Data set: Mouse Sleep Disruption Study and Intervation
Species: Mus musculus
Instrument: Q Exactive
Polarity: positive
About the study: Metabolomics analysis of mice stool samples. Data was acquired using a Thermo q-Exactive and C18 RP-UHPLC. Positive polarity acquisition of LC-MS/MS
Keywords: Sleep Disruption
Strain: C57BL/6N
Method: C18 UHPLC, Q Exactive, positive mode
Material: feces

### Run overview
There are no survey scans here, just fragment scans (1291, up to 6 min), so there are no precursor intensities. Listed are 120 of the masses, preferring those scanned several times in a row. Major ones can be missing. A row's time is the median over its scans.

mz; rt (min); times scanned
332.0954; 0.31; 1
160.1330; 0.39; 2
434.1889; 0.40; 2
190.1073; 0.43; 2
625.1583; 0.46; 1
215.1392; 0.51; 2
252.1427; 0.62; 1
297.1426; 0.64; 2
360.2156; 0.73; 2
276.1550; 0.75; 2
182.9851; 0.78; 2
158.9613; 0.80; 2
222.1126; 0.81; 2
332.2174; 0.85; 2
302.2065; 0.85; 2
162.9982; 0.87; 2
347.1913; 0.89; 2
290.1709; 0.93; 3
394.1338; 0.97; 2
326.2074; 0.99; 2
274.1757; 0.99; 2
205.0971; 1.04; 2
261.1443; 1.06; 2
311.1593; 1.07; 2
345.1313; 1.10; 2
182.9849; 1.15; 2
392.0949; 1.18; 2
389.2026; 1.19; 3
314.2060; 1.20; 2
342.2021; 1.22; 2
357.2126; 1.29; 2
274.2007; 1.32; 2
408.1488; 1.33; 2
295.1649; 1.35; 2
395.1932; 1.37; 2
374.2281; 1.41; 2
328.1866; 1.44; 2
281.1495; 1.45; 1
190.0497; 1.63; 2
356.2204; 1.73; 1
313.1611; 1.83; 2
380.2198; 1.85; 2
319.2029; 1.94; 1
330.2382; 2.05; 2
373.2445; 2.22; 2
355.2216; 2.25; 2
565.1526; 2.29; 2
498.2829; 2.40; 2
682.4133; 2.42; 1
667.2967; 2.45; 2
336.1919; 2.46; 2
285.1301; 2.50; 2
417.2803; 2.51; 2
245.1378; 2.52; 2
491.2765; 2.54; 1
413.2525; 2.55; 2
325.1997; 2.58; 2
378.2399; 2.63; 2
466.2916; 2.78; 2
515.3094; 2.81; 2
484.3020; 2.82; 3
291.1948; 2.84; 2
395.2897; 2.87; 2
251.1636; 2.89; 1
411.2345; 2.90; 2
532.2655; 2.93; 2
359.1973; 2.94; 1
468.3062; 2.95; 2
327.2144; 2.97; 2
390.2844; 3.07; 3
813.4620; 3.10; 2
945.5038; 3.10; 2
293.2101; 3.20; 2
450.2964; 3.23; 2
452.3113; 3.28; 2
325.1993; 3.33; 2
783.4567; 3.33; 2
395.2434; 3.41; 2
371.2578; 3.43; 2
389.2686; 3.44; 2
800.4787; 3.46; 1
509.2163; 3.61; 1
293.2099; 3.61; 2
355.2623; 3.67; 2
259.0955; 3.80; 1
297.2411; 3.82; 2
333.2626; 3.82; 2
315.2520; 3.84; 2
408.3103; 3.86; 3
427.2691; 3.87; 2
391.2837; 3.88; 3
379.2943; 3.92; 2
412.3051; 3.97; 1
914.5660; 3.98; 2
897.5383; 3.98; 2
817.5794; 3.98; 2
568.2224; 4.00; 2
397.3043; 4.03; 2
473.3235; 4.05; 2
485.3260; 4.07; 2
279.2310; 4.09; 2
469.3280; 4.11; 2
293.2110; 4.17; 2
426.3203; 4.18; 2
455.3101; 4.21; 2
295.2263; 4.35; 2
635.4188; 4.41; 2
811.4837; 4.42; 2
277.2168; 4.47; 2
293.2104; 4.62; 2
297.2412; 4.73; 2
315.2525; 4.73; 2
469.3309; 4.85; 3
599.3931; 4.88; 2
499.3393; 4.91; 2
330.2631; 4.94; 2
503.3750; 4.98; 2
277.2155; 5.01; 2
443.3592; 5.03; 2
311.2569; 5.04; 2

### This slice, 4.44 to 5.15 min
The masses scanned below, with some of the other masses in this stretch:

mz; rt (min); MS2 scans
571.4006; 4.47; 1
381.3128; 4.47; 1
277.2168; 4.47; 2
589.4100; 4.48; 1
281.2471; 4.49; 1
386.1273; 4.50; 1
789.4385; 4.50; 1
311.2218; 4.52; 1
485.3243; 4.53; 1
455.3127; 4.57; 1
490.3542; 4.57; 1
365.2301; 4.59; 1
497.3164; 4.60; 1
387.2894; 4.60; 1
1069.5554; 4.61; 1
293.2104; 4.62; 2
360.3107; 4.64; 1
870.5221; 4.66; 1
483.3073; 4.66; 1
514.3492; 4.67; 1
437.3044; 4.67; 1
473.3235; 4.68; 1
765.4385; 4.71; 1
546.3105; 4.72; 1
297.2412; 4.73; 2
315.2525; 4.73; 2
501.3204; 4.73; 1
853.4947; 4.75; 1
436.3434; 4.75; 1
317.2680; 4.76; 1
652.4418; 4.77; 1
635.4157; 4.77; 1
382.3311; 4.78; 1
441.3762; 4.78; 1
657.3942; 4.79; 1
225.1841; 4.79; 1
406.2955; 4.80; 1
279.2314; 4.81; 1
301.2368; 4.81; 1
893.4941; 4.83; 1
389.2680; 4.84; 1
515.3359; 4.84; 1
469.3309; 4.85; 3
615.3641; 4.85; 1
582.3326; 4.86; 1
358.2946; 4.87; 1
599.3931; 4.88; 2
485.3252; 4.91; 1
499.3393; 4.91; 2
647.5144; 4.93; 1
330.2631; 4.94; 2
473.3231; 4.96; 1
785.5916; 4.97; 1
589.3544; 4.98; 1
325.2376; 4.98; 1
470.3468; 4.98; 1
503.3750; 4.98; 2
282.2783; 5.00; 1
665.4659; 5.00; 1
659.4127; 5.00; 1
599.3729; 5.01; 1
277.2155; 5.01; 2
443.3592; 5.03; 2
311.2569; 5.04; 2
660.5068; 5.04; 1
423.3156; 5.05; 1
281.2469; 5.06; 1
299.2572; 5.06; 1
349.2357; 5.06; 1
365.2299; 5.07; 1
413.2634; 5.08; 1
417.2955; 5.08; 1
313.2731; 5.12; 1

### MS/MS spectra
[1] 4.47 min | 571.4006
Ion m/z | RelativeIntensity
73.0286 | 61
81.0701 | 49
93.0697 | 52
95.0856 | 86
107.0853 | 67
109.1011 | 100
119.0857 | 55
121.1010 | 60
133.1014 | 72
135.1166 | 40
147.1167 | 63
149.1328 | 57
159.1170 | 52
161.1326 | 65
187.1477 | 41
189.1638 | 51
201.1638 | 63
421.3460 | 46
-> Composition C35H55O6+; not identified further.
Peaks:
  73.0286: C3H5O2+
  81.0701: C6H9+
  93.0697: C7H9+
  95.0856: C7H11+
  107.0853: C8H11+
  109.1011: C8H13+
  119.0857: C9H11+
  133.1014: C10H13+
  135.1166: C10H15+
  147.1167: C11H15+
  149.1328: C11H17+
  159.1170: C12H15+
  161.1326: C12H17+
  187.1477: C14H19+
  189.1638: C14H21+
  201.1638: C15H21+
  421.3460: C30H45O+ (loss of C5H10O5)

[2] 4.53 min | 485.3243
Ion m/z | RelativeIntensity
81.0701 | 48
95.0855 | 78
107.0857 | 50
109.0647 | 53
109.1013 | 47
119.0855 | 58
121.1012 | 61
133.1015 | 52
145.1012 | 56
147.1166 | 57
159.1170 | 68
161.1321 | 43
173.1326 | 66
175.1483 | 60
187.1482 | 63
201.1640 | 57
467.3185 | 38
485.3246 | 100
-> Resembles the [M+H-H2O]+ spectrum of enoxolone (CC1(C(=O)O)CCC2(C)CCC3(C)C(=CC(=O)C4C5(C)CCC(O)C(C)(C)C5CCC43C)C2C1, m/z 453.3363); the precursor differs by +O2. 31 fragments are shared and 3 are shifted. Ion formula C30H45O5+. The link is tentative.
Peaks:
  81.0701: C6H9+
  95.0855: C7H11+
  107.0857: C8H11+
  109.0647: C7H9O+
  109.1013: C8H13+
  119.0855: C9H11+
  133.1015: C10H13+
  145.1012: C11H13+
  147.1166: C11H15+
  159.1170: C12H15+
  161.1321: C12H17+
  173.1326: C13H17+
  175.1483: C13H19+
  187.1482: C14H19+
  201.1640: C15H21+
  485.3246: precursor

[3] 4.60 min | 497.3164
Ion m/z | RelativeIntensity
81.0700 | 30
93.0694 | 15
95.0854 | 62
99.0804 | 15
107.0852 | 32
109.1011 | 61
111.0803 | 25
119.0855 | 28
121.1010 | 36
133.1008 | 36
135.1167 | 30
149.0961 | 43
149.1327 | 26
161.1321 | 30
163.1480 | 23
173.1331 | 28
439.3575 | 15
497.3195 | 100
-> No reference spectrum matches. Formula candidates: C33H41N2O2+ 0.11. Small ions: 173.1331 C13H17+, 163.1480 C12H19+, 161.1321 C12H17+, 149.1327 C11H17+, 149.0961 C10H13O+, 135.1167 C10H15+, 133.1008 C10H13+, 119.0855 C9H11+, 109.1011 C8H13+, 107.0852 C8H11+, 95.0854 C7H11+, 93.0694 C7H9+, 81.0700 C6H9+.

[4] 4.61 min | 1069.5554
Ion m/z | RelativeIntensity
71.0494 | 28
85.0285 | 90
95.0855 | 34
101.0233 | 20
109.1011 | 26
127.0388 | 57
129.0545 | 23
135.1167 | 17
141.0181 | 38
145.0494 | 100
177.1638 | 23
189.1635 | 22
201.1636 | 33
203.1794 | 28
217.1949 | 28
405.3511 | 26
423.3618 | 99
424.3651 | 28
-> [M+H]+ of C54H84O21; probably Soyasaponin bg, CC1=C(O)C(=O)CC(OC2CC(C)(C)CC3C4=CCC5C6(C)CCC(OC7OC(C(=O)O)C(O)C(O)C7OC7OC(CO)C(O)C(O)C7OC7OC(C)C(O)C(O)C7O)C(C)(CO)C6CCC5(C)C4(C)CCC23C)O1 or a near isomer.
Peaks:
  71.0494: C4H7O+
  85.0285: C4H5O2+
  95.0855: C7H11+
  101.0233: C4H5O3+
  109.1011: C8H13+
  127.0388: C6H7O3+
  129.0545: C6H9O3+
  135.1167: C10H15+
  141.0181: C6H5O4+
  145.0494: C6H9O4+
  177.1638: C13H21+
  189.1635: C14H21+
  201.1636: C15H21+
  203.1794: C15H23+
  217.1949: C16H25+
  405.3511: C30H45+
  423.3618: C30H47O+
Candidates, with the chance of each:
  Soyasaponin bg, CC1=C(O)C(=O)CC(OC2CC(C)(C)CC3C4=CCC5C6(C)CCC(OC7OC(C(=O)O)C(O)C(O)C7OC7OC(CO)C(O)C(O)C7OC7OC(C)C(O)C(O)C7O)C(C)(CO)C6CCC5(C)C4(C)CCC23C)O1 as [M+H]+: 0.21
  Primulic acid, CC1OC(OC2C(OC3CCC4(C)C(CCC5(C)C4CC=C4C6CC(C)(C)CCC6(CO)C(O)CC45C)C3(C)C)OC(C(=O)O)C(OC3OC(COC4OC(CO)C(O)C(O)C4O)C(O)C(O)C3O)C2O)C(O)C(O)C1O as [M+H-2H2O]+: 0.03
  something else: 0.76

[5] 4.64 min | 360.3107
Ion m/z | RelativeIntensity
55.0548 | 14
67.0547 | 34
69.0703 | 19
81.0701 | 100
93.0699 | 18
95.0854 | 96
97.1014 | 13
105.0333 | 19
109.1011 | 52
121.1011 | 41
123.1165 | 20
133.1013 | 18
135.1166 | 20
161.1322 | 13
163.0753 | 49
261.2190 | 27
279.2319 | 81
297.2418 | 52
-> Ion formula probably C20H42NO4+.
Peaks:
  55.0548: C4H7+
  67.0547: C5H7+
  69.0703: C5H9+
  81.0701: C6H9+
  93.0699: C7H9+
  95.0854: C7H11+
  97.1014: C7H13+
  105.0333: C7H5O+
  109.1011: C8H13+
  123.1165: C9H15+
  133.1013: C10H13+
  135.1166: C10H15+
  161.1322: C12H17+
  279.2319: C18H31O2+
  297.2418: C18H33O3+

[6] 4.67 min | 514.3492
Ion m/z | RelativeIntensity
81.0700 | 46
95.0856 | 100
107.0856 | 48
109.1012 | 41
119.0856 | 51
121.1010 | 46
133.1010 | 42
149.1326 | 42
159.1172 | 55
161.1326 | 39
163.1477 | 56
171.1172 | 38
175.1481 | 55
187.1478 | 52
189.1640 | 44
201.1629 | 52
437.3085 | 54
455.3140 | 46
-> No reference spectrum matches. Formula candidates: C31H48NO5+ 0.12; C24H53NO8P+ 0.10. Small ions: 171.1172 C13H15+, 163.1477 C12H19+, 161.1326 C12H17+, 159.1172 C12H15+, 149.1326 C11H17+, 133.1010 C10H13+, 119.0856 C9H11+, 109.1012 C8H13+, 107.0856 C8H11+, 95.0856 C7H11+, 81.0700 C6H9+.

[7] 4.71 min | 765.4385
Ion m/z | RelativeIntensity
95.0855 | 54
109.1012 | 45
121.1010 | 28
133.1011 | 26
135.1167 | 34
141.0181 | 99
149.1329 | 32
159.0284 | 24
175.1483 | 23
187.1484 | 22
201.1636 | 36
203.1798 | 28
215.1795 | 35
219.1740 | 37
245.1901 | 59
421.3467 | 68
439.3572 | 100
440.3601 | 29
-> Tentatively CC1(C)CC(=O)C2(C)CCC3(C)C(=CCC4C5(C)CCC(OC6OC(C(=O)O)C(O)C(O)C6OC6OCC(O)C(O)C6O)C(C)(CO)C5CCC43C)C2C1 or a related isomer (C41H64O13, [M+H]+).
Peaks:
  95.0855: C7H11+
  109.1012: C8H13+
  133.1011: C10H13+
  135.1167: C10H15+
  141.0181: C6H5O4+
  149.1329: C11H17+
  159.0284: C6H7O5+
  175.1483: C13H19+
  187.1484: C14H19+
  201.1636: C15H21+
  203.1798: C15H23+
  215.1795: C16H23+
  219.1740: C15H23O+
  245.1901: C17H25O+
  421.3467: C30H45O+
  439.3572: C30H47O2+

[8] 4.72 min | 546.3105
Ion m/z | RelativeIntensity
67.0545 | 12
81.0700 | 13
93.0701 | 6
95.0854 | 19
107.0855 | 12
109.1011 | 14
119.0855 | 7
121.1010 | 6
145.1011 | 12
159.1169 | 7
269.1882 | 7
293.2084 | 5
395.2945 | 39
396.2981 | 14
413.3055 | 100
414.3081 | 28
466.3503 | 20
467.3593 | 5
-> Ion formula probably C27H48NO8S+. This scan alone may not settle the call.
Peaks:
  67.0545: C5H7+
  81.0700: C6H9+
  93.0701: C7H9+
  95.0854: C7H11+
  107.0855: C8H11+
  109.1011: C8H13+
  119.0855: C9H11+
  145.1011: C11H13+
  159.1169: C12H15+
  269.1882: C19H25O+
  413.3055: C24H45O3S+ (loss of C3H3NO5)
  466.3503: C27H48NO5+ (loss of SO3)

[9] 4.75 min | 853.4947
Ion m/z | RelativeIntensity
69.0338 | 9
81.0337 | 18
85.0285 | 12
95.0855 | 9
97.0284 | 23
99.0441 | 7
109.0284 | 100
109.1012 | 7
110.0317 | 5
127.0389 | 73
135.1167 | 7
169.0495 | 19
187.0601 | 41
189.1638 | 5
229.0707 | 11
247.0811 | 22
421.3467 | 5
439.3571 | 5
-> Ion C45H73O15+, likely [M+H]+ of C45H72O15; structure open.
Peaks:
  69.0338: C4H5O+
  81.0337: C5H5O+
  85.0285: C4H5O2+
  95.0855: C7H11+
  97.0284: C5H5O2+
  99.0441: C5H7O2+
  109.0284: C6H5O2+
  109.1012: C8H13+
  127.0389: C6H7O3+
  135.1167: C10H15+
  169.0495: C8H9O4+
  187.0601: C8H11O5+
  189.1638: C14H21+
  229.0707: C10H13O6+
  247.0811: C10H15O7+
  421.3467: C30H45O+
  439.3571: C30H47O2+

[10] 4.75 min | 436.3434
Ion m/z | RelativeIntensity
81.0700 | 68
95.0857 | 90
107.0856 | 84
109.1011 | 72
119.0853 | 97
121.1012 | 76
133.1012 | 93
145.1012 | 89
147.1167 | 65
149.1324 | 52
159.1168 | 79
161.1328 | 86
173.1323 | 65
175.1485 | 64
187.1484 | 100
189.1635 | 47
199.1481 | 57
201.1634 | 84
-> Composition C26H46NO4+; not identified further. This scan alone may not settle the call.
Peaks:
  81.0700: C6H9+
  95.0857: C7H11+
  107.0856: C8H11+
  109.1011: C8H13+
  119.0853: C9H11+
  133.1012: C10H13+
  145.1012: C11H13+
  147.1167: C11H15+
  149.1324: C11H17+
  159.1168: C12H15+
  161.1328: C12H17+
  173.1323: C13H17+
  175.1485: C13H19+
  187.1484: C14H19+
  189.1635: C14H21+
  199.1481: C15H19+
  201.1634: C15H21+

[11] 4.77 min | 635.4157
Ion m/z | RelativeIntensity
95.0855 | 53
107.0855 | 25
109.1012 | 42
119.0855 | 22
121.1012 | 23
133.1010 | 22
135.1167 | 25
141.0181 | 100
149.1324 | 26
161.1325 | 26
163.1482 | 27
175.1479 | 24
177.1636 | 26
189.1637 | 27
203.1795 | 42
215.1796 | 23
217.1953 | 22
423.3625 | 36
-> Ion C36H59O9+, likely [M+H]+ of C36H58O9; structure open.
Peaks:
  95.0855: C7H11+
  107.0855: C8H11+
  109.1012: C8H13+
  119.0855: C9H11+
  133.1010: C10H13+
  135.1167: C10H15+
  141.0181: C6H5O4+
  149.1324: C11H17+
  161.1325: C12H17+
  163.1482: C12H19+
  175.1479: C13H19+
  177.1636: C13H21+
  189.1637: C14H21+
  203.1795: C15H23+
  215.1796: C16H23+
  217.1953: C16H25+
  423.3625: C30H47O+
Candidates for C36H58O9 [M+H]+, with the chance of each:
  soyasapogenol B 3-O-beta-glucuronide, CC1(C)CC(O)C2(C)CCC3(C)C(=CCC4C5(C)CCC(OC6OC(C(=O)O)C(O)C(O)C6O)C(C)(CO)C5CCC43C)C2C1: 0.17
  something else: 0.83

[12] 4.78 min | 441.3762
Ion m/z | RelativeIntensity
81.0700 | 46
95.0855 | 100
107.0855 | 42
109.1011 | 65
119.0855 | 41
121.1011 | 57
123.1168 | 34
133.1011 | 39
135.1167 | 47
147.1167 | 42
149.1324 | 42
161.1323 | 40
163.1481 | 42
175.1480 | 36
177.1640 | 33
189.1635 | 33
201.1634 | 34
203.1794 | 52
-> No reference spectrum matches. Formula candidates: C27H53O2S+ 0.45. Small ions: 163.1481 C12H19+, 161.1323 C12H17+, 149.1324 C11H17+, 147.1167 C11H15+, 135.1167 C10H15+, 133.1011 C10H13+, 123.1168 C9H15+, 119.0855 C9H11+, 109.1011 C8H13+, 107.0855 C8H11+, 95.0855 C7H11+, 81.0700 C6H9+.

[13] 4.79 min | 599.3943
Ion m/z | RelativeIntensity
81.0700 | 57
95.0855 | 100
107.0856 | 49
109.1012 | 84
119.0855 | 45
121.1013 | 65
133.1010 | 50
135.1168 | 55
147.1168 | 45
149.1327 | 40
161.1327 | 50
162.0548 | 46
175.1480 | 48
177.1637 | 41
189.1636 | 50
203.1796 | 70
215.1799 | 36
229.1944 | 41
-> Ion C36H55O7+, likely [M+H-2H2O]+ of C36H58O9; structure open.
Peaks:
  81.0700: C6H9+
  95.0855: C7H11+
  107.0856: C8H11+
  109.1012: C8H13+
  119.0855: C9H11+
  133.1010: C10H13+
  135.1168: C10H15+
  147.1168: C11H15+
  149.1327: C11H17+
  161.1327: C12H17+
  175.1480: C13H19+
  177.1637: C13H21+
  189.1636: C14H21+
  203.1796: C15H23+
  215.1799: C16H23+
  229.1944: C17H25+
Candidates for C36H58O9 [M+H-2H2O]+, with the chance of each:
  soyasapogenol B 3-O-beta-glucuronide, CC1(C)CC(O)C2(C)CCC3(C)C(=CCC4C5(C)CCC(OC6OC(C(=O)O)C(O)C(O)C6O)C(C)(CO)C5CCC43C)C2C1: 0.24
  something else: 0.76

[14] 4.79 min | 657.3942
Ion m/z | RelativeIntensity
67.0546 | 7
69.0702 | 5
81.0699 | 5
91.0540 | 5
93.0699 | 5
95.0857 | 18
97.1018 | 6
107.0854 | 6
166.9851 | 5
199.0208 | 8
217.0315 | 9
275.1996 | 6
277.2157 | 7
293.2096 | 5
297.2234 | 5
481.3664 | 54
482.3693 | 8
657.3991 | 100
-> Appears at about the same time as scan 11, and the two masses fit one molecule, C36H58O9, as [M+H]+ there and [M+Na]+ here. The ion is then C36H58NaO9+.
Peaks:
  67.0546: C5H7+
  69.0702: C5H9+
  81.0699: C6H9+
  91.0540: C7H7+
  93.0699: C7H9+
  95.0857: C7H11+
  97.1018: C7H13+
  107.0854: C8H11+
  199.0208: C6H8NaO6+
  217.0315: C6H10NaO7+
  277.2157: C18H29O2+
  657.3991: precursor
Candidates for C36H58O9 [M+Na]+, with the chance of each:
  soyasapogenol B 3-O-beta-glucuronide, CC1(C)CC(O)C2(C)CCC3(C)C(=CCC4C5(C)CCC(OC6OC(C(=O)O)C(O)C(O)C6O)C(C)(CO)C5CCC43C)C2C1: 0.12
  something else: 0.88

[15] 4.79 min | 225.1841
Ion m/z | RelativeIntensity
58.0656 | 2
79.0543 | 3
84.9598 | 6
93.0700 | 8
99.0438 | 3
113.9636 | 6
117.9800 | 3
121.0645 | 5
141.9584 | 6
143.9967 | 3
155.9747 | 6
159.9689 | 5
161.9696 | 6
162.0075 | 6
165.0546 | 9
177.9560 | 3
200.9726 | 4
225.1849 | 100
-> Ion C14H25O2+, likely [M+H]+ of C14H24O2; structure open.

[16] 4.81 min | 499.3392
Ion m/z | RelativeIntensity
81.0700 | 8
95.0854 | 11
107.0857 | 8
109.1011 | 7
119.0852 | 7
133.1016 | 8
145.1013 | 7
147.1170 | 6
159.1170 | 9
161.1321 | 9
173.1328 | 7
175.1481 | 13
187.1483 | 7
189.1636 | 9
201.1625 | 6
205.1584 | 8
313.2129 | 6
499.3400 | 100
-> Ion C29H48NaO5+, likely [M+Na]+ of C29H48O5; structure open.
Peaks:
  81.0700: C6H9+
  95.0854: C7H11+
  107.0857: C8H11+
  109.1011: C8H13+
  119.0852: C9H11+
  133.1016: C10H13+
  145.1013: C11H13+
  147.1170: C11H15+
  159.1170: C12H15+
  161.1321: C12H17+
  173.1328: C13H17+
  175.1481: C13H19+
  187.1483: C14H19+
  189.1636: C14H21+
  201.1625: C15H21+
  205.1584: C14H21O+
  313.2129: C19H30NaO2+ (loss of C10H18O3)
  499.3400: precursor
Candidates for C29H48O5 [M+Na]+, with the chance of each:
  CCC1(O)C2C(CC3C4CCC5CC(O)CCC5(C)C4C(O)CC32C)OC12CC(C)C(C)(C)O2: 0.11
  CCC1(CC)CCC2(OC3CC4C5CCC6CC(O)CCC6(C)C5C(O)CC4(C)C3C2(C)O)O1: 0.06
  something else: 0.83

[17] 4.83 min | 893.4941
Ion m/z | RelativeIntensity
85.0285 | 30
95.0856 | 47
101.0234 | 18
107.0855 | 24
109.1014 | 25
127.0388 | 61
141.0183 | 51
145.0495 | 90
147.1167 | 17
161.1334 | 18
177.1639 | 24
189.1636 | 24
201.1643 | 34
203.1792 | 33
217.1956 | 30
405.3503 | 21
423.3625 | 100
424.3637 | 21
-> Ion formula probably C47H73O16+. This scan alone may not settle the call.
Peaks:
  85.0285: C4H5O2+
  95.0856: C7H11+
  101.0234: C4H5O3+
  107.0855: C8H11+
  109.1014: C8H13+
  127.0388: C6H7O3+
  141.0183: C6H5O4+
  145.0495: C6H9O4+
  147.1167: C11H15+
  177.1639: C13H21+
  189.1636: C14H21+
  201.1643: C15H21+
  203.1792: C15H23+
  217.1956: C16H25+
  405.3503: C30H45+
  423.3625: C30H47O+

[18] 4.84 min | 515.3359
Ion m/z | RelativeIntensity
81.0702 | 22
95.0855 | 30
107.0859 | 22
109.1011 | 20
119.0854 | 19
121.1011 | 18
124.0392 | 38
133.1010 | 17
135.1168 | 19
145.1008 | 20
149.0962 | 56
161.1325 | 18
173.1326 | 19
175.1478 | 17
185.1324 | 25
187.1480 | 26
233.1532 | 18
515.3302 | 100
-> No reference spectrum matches. No confident formula. Small ions: 173.1326 C13H17+, 161.1325 C12H17+, 149.0962 C10H13O+, 145.1008 C11H13+, 135.1168 C10H15+, 133.1010 C10H13+, 119.0854 C9H11+, 109.1011 C8H13+, 107.0859 C8H11+, 95.0855 C7H11+, 81.0702 C6H9+.

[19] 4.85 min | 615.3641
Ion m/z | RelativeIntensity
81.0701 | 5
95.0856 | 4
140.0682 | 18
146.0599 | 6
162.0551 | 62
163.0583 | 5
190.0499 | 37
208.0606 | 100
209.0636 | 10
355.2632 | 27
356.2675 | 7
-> Ion formula probably C34H51N2O8+.
Peaks:
  81.0701: C6H9+
  95.0856: C7H11+
  146.0599: C9H8NO+
  162.0551: C9H8NO2+
  190.0499: C10H8NO3+
  208.0606: C10H10NO4+
  355.2632: C24H35O2+

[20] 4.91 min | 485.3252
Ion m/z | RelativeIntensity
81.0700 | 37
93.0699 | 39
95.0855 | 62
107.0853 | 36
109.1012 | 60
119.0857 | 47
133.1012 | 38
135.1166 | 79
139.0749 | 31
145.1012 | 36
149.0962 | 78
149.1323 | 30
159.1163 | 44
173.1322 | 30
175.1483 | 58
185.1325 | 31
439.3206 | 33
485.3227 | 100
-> Level 3: related to the [M+H]+ ion of a known compound, CC1(C(=O)O)CCC2(C)CCC3(C)C(=C2C1)CC(=O)C1C2(C)CCC(=O)C(C)(C)C2CCC13C, with +O (+15.9949 Da). 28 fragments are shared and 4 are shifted. Formula C30H44O5, [M+H]+. The scaffold is a hypothesis.
Peaks:
  81.0700: C6H9+
  93.0699: C7H9+
  95.0855: C7H11+
  107.0853: C8H11+
  109.1012: C8H13+
  119.0857: C9H11+
  133.1012: C10H13+
  135.1166: C10H15+
  139.0749: C8H11O2+
  145.1012: C11H13+
  149.0962: C10H13O+
  149.1323: C11H17+
  159.1163: C12H15+
  173.1322: C13H17+
  175.1483: C13H19+
  439.3206: C29H43O3+ (loss of CH2O2)
  485.3227: precursor

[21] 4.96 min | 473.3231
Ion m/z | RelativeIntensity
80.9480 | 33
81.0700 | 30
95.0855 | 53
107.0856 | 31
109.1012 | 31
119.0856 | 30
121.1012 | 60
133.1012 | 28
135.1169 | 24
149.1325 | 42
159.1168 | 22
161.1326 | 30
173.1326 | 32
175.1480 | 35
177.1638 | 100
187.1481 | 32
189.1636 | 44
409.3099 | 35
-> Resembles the [M+H]+ spectrum of Enoxolone (CC1(C(=O)O)CCC2(C)CCC3(C)C(=C2C1)CC(=O)C1C2(C)CCC(O)C(C)(C)C2CCC13C, m/z 471.3469); the precursor differs by +O -CH2. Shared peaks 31, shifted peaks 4. Ion C29H45O5+, neutral C29H44O5. The link is tentative.
Peaks:
  81.0700: C6H9+
  95.0855: C7H11+
  107.0856: C8H11+
  109.1012: C8H13+
  119.0856: C9H11+
  133.1012: C10H13+
  135.1169: C10H15+
  149.1325: C11H17+
  159.1168: C12H15+
  161.1326: C12H17+
  173.1326: C13H17+
  175.1480: C13H19+
  177.1638: C13H21+
  187.1481: C14H19+
  189.1636: C14H21+
  409.3099: C28H41O2+ (loss of CH2O2 + H2O)

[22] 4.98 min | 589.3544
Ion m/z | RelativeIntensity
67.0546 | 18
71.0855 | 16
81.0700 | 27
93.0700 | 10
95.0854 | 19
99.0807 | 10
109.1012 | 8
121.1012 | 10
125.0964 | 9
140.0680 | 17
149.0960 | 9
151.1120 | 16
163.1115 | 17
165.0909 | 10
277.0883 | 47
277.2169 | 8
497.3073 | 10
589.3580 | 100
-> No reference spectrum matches. No confident formula. Small ions: 151.1120 C10H15O+, 125.0964 C8H13O+, 109.1012 C8H13+, 99.0807 C6H11O+, 95.0854 C7H11+, 93.0700 C7H9+, 81.0700 C6H9+, 71.0855 C5H11+, 67.0546 C5H7+.

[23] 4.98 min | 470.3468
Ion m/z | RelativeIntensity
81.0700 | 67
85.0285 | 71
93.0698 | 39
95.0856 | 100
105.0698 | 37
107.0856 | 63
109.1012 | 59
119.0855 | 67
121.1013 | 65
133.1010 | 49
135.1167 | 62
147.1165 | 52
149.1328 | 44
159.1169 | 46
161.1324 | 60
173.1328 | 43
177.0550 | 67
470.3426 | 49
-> acylcarnitine; CAR 19:2;O2; C26H47NO6; [M+H]+. Only the carbons, unsaturation and extra oxygens of the chain are known.
Peaks:
  81.0700: C6H9+
  85.0285: C4H5O2+
  93.0698: C7H9+
  95.0856: C7H11+
  105.0698: C8H9+
  107.0856: C8H11+
  109.1012: C8H13+
  119.0855: C9H11+
  133.1010: C10H13+
  135.1167: C10H15+
  147.1165: C11H15+
  149.1328: C11H17+
  159.1169: C12H15+
  161.1324: C12H17+
  173.1328: C13H17+
  177.0550: C10H9O3+
  470.3426: precursor

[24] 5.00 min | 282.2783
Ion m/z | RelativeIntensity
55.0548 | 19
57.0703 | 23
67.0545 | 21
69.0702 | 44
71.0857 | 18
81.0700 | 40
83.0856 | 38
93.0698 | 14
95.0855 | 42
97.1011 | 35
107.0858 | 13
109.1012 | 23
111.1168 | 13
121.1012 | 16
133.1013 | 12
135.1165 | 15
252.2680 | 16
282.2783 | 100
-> Composition C18H36NO+; not identified further.
Peaks:
  55.0548: C4H7+
  57.0703: C4H9+
  67.0545: C5H7+
  69.0702: C5H9+
  71.0857: C5H11+
  81.0700: C6H9+
  83.0856: C6H11+ (loss of C12H25NO)
  93.0698: C7H9+
  95.0855: C7H11+ (loss of C11H25NO)
  97.1011: C7H13+ (loss of C11H23NO)
  107.0858: C8H11+
  109.1012: C8H13+ (loss of C10H23NO)
  111.1168: C8H15+ (loss of C10H21NO)
  133.1013: C10H13+
  135.1165: C10H15+
  252.2680: C17H34N+ (loss of CH2O)
  282.2783: precursor

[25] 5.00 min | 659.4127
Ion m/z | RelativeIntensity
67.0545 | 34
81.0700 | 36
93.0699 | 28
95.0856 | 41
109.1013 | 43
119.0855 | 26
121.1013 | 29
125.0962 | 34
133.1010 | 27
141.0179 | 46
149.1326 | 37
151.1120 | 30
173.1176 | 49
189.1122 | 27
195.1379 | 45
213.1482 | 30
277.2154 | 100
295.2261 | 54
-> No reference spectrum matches. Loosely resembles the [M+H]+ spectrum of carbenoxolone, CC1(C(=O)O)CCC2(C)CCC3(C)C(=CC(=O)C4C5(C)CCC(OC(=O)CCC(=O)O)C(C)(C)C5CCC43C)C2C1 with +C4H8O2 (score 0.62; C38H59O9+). Formula candidates: C38H59O9+ 0.38; C31H64O12P+ 0.09. Small ions: 173.1176 C9H17O3+, 151.1120 C10H15O+, 149.1326 C11H17+, 133.1010 C10H13+, 125.0962 C8H13O+, 119.0855 C9H11+, 109.1013 C8H13+, 95.0856 C7H11+, 93.0699 C7H9+, 81.0700 C6H9+, 67.0545 C5H7+.

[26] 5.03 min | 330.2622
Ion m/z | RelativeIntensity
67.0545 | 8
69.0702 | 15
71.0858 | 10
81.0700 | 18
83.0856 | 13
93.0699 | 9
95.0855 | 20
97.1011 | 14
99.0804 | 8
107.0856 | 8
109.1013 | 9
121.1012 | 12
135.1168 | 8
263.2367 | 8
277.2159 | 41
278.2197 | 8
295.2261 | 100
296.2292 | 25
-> Level 3: related to the [M+NH4]+ ion of Neodihydroprotolichesterinic acid, CC1C(=O)OC(CCCCCCCCCC(C)(C)C)C1C(=O)O, with -CH2 (-14.0157 Da). (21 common, 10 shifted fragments) So [M+NH4]+ of C18H32O4. The scaffold is a hypothesis.
Peaks:
  67.0545: C5H7+
  69.0702: C5H9+
  71.0858: C5H11+
  81.0700: C6H9+
  83.0856: C6H11+
  93.0699: C7H9+
  95.0855: C7H11+
  97.1011: C7H13+
  107.0856: C8H11+
  109.1013: C8H13+
  135.1168: C10H15+
  277.2159: C18H29O2+ (loss of 2 H2O + NH3)
  295.2261: C18H31O3+ (loss of H2O + NH3)

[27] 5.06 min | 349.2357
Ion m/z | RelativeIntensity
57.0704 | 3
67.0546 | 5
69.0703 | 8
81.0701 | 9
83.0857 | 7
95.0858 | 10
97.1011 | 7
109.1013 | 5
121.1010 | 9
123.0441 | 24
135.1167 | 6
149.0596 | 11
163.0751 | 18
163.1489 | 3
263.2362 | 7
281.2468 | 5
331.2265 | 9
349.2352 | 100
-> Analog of FA 20:4; mass difference +43.9898, +CO2. 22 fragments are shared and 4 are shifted. Ion C21H33O4+, neutral C21H32O4. Treat the relationship as a lead only.
Peaks:
  57.0704: C4H9+
  67.0546: C5H7+
  69.0703: C5H9+
  81.0701: C6H9+
  83.0857: C6H11+
  95.0858: C7H11+
  97.1011: C7H13+
  109.1013: C8H13+
  123.0441: C7H7O2+
  135.1167: C10H15+
  149.0596: C9H9O2+
  163.0751: C10H11O2+ (loss of C11H22O2)
  163.1489: C12H19+ (loss of C9H14O4)
  331.2265: C21H31O3+ (loss of H2O)
  349.2352: precursor

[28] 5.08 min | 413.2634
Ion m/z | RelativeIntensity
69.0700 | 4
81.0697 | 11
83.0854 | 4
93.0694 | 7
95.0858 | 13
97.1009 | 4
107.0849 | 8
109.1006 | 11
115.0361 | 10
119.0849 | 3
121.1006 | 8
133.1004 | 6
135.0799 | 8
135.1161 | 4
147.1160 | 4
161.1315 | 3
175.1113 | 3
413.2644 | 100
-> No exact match. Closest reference: 3Beta-Hydroxy-23,24-Bisnorchol-5-Enic Acid, CC(C(=O)O)C1CCC2C3CC=C4CC(O)CCC4(C)C3CCC12C ([M+Na]+ 369.2400), shifted by +44.0262 (+C2H4O). 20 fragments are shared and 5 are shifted. Ion C24H38NaO4+, neutral C24H38O4. The formula is firmer than the structure.
Peaks:
  69.0700: C5H9+
  81.0697: C6H9+
  83.0854: C6H11+
  93.0694: C7H9+
  95.0858: C7H11+
  97.1009: C7H13+
  107.0849: C8H11+
  109.1006: C8H13+
  119.0849: C9H11+
  133.1004: C10H13+
  135.0799: C9H11O+
  135.1161: C10H15+
  147.1160: C11H15+
  161.1315: C12H17+
  175.1113: C12H15O+
  413.2644: precursor

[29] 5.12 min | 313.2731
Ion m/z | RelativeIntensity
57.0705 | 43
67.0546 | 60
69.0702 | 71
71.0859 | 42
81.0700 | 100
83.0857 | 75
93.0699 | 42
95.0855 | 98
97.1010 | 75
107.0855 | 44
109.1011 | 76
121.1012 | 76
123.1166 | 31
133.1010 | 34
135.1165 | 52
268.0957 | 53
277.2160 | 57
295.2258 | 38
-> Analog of FA 18:1; mass difference +30.0106, +CH2O. (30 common, 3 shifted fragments) Ion C19H37O3+, neutral C19H36O3. The link is tentative.
Peaks:
  57.0705: C4H9+
  67.0546: C5H7+
  69.0702: C5H9+
  71.0859: C5H11+
  81.0700: C6H9+
  83.0857: C6H11+
  93.0699: C7H9+
  95.0855: C7H11+
  97.1010: C7H13+
  107.0855: C8H11+
  109.1011: C8H13+
  123.1166: C9H15+ (loss of C10H22O3)
  133.1010: C10H13+
  135.1165: C10H15+

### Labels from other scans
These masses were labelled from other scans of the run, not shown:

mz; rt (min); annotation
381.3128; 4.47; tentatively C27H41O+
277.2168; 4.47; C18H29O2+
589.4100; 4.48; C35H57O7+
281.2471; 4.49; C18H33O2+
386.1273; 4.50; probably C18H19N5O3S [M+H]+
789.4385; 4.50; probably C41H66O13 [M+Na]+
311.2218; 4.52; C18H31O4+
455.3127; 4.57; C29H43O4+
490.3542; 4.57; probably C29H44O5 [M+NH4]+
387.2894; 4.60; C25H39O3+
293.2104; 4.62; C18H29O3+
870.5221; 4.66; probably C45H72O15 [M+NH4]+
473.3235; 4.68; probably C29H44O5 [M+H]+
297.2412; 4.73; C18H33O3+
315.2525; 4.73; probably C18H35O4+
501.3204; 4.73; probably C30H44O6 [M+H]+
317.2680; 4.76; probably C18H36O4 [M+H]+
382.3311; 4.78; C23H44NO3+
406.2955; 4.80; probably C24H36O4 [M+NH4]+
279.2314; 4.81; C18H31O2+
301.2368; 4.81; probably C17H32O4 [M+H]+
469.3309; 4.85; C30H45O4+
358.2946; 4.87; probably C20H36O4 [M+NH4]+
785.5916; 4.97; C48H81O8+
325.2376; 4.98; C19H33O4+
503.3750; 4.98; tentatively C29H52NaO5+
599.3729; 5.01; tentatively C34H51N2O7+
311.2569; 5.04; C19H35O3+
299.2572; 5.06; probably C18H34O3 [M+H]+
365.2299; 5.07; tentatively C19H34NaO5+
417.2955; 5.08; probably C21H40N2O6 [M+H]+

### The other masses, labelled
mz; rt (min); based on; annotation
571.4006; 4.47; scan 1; C35H55O6+
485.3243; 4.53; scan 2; C30H45O5+
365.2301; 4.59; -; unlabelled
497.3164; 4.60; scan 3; unlabelled
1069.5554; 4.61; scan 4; likely Soyasaponin bg or an isomer, C54H84O21 [M+H]+
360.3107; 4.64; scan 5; tentatively C20H42NO4+
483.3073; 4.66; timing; probably [M+H-H2O]+ of the molecule that gives 501.3204 (C30H44O6)
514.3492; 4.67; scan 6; unlabelled
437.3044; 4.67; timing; probably [M+H-2H2O]+ of the molecule that gives 473.3235 (C29H44O5)
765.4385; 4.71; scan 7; tentatively CC1(C)CC(=O)C2(C)CCC3(C)C(=CCC4C5(C)CCC(OC6OC(C(=O)O)C(O)C(O)C6OC6OCC(O)C(O)C6O)C(C)(CO)C5CCC43C)C2C1 or an isomer, C41H64O13 [M+H]+
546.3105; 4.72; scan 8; tentatively C27H48NO8S+
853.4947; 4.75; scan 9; probably C45H72O15 [M+H]+
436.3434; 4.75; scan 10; probably C26H46NO4+
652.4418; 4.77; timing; probably [M+NH4]+ of the molecule that gives 635.4157 (C36H58O9)
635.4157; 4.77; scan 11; probably C36H58O9 [M+H]+
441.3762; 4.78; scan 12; unlabelled
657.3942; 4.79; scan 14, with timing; probably [M+Na]+ of the molecule that gives 635.4157 (C36H58O9)
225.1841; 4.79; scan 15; probably C14H24O2 [M+H]+
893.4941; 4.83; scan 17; tentatively C47H73O16+
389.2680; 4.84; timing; probably [M+H]+ of the molecule that gives 406.2955 (C24H36O4)
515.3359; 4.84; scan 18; unlabelled
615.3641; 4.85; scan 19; tentatively C34H51N2O8+
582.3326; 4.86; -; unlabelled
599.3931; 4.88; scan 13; probably C36H58O9 [M+H-2H2O]+
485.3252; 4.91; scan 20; probably C30H44O5 [M+H]+
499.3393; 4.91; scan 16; probably C29H48O5 [M+Na]+
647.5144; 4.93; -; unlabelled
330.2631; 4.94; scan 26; probably C18H32O4 [M+NH4]+
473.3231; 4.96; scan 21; probably C29H44O5 [M+H]+
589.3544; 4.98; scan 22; unlabelled
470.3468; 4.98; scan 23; CAR 19:2;O2, C26H47NO6 [M+H]+
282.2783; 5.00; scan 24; C18H36NO+
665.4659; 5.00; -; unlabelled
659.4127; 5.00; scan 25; unlabelled
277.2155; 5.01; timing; probably [M+H-2H2O]+ of the molecule that gives 330.2631 (C18H32O4)
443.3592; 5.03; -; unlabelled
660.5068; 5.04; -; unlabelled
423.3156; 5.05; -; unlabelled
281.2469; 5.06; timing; probably [M+H-H2O]+ of the molecule that gives 299.2572 (C18H34O3)
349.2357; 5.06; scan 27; C21H33O4+
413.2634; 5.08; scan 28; probably C24H38O4 [M+Na]+
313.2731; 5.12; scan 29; C19H37O3+

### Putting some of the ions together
- At 4.68 min, 2 masses probably come from one molecule, C29H44O5: 473.3235 [M+H]+ and 437.3044 [M+H-2H2O]+.
- At 4.73 min, 2 masses probably come from one molecule, C30H44O6: 501.3204 [M+H]+ and 483.3073 [M+H-H2O]+.
- At 4.77 min, 3 masses probably come from one molecule, C36H58O9: 635.4157 [M+H]+, 657.3942 [M+Na]+ and 652.4418 [M+NH4]+.
- At 4.80 min, 2 masses probably come from one molecule, C24H36O4: 406.2955 [M+NH4]+ and 389.2680 [M+H]+.
- At 4.94 min, 2 masses probably come from one molecule, C18H32O4: 330.2631 [M+NH4]+ and 277.2155 [M+H-2H2O]+.
- At 5.06 min, 2 masses probably come from one molecule, C18H34O3: 299.2572 [M+H]+ and 281.2469 [M+H-H2O]+.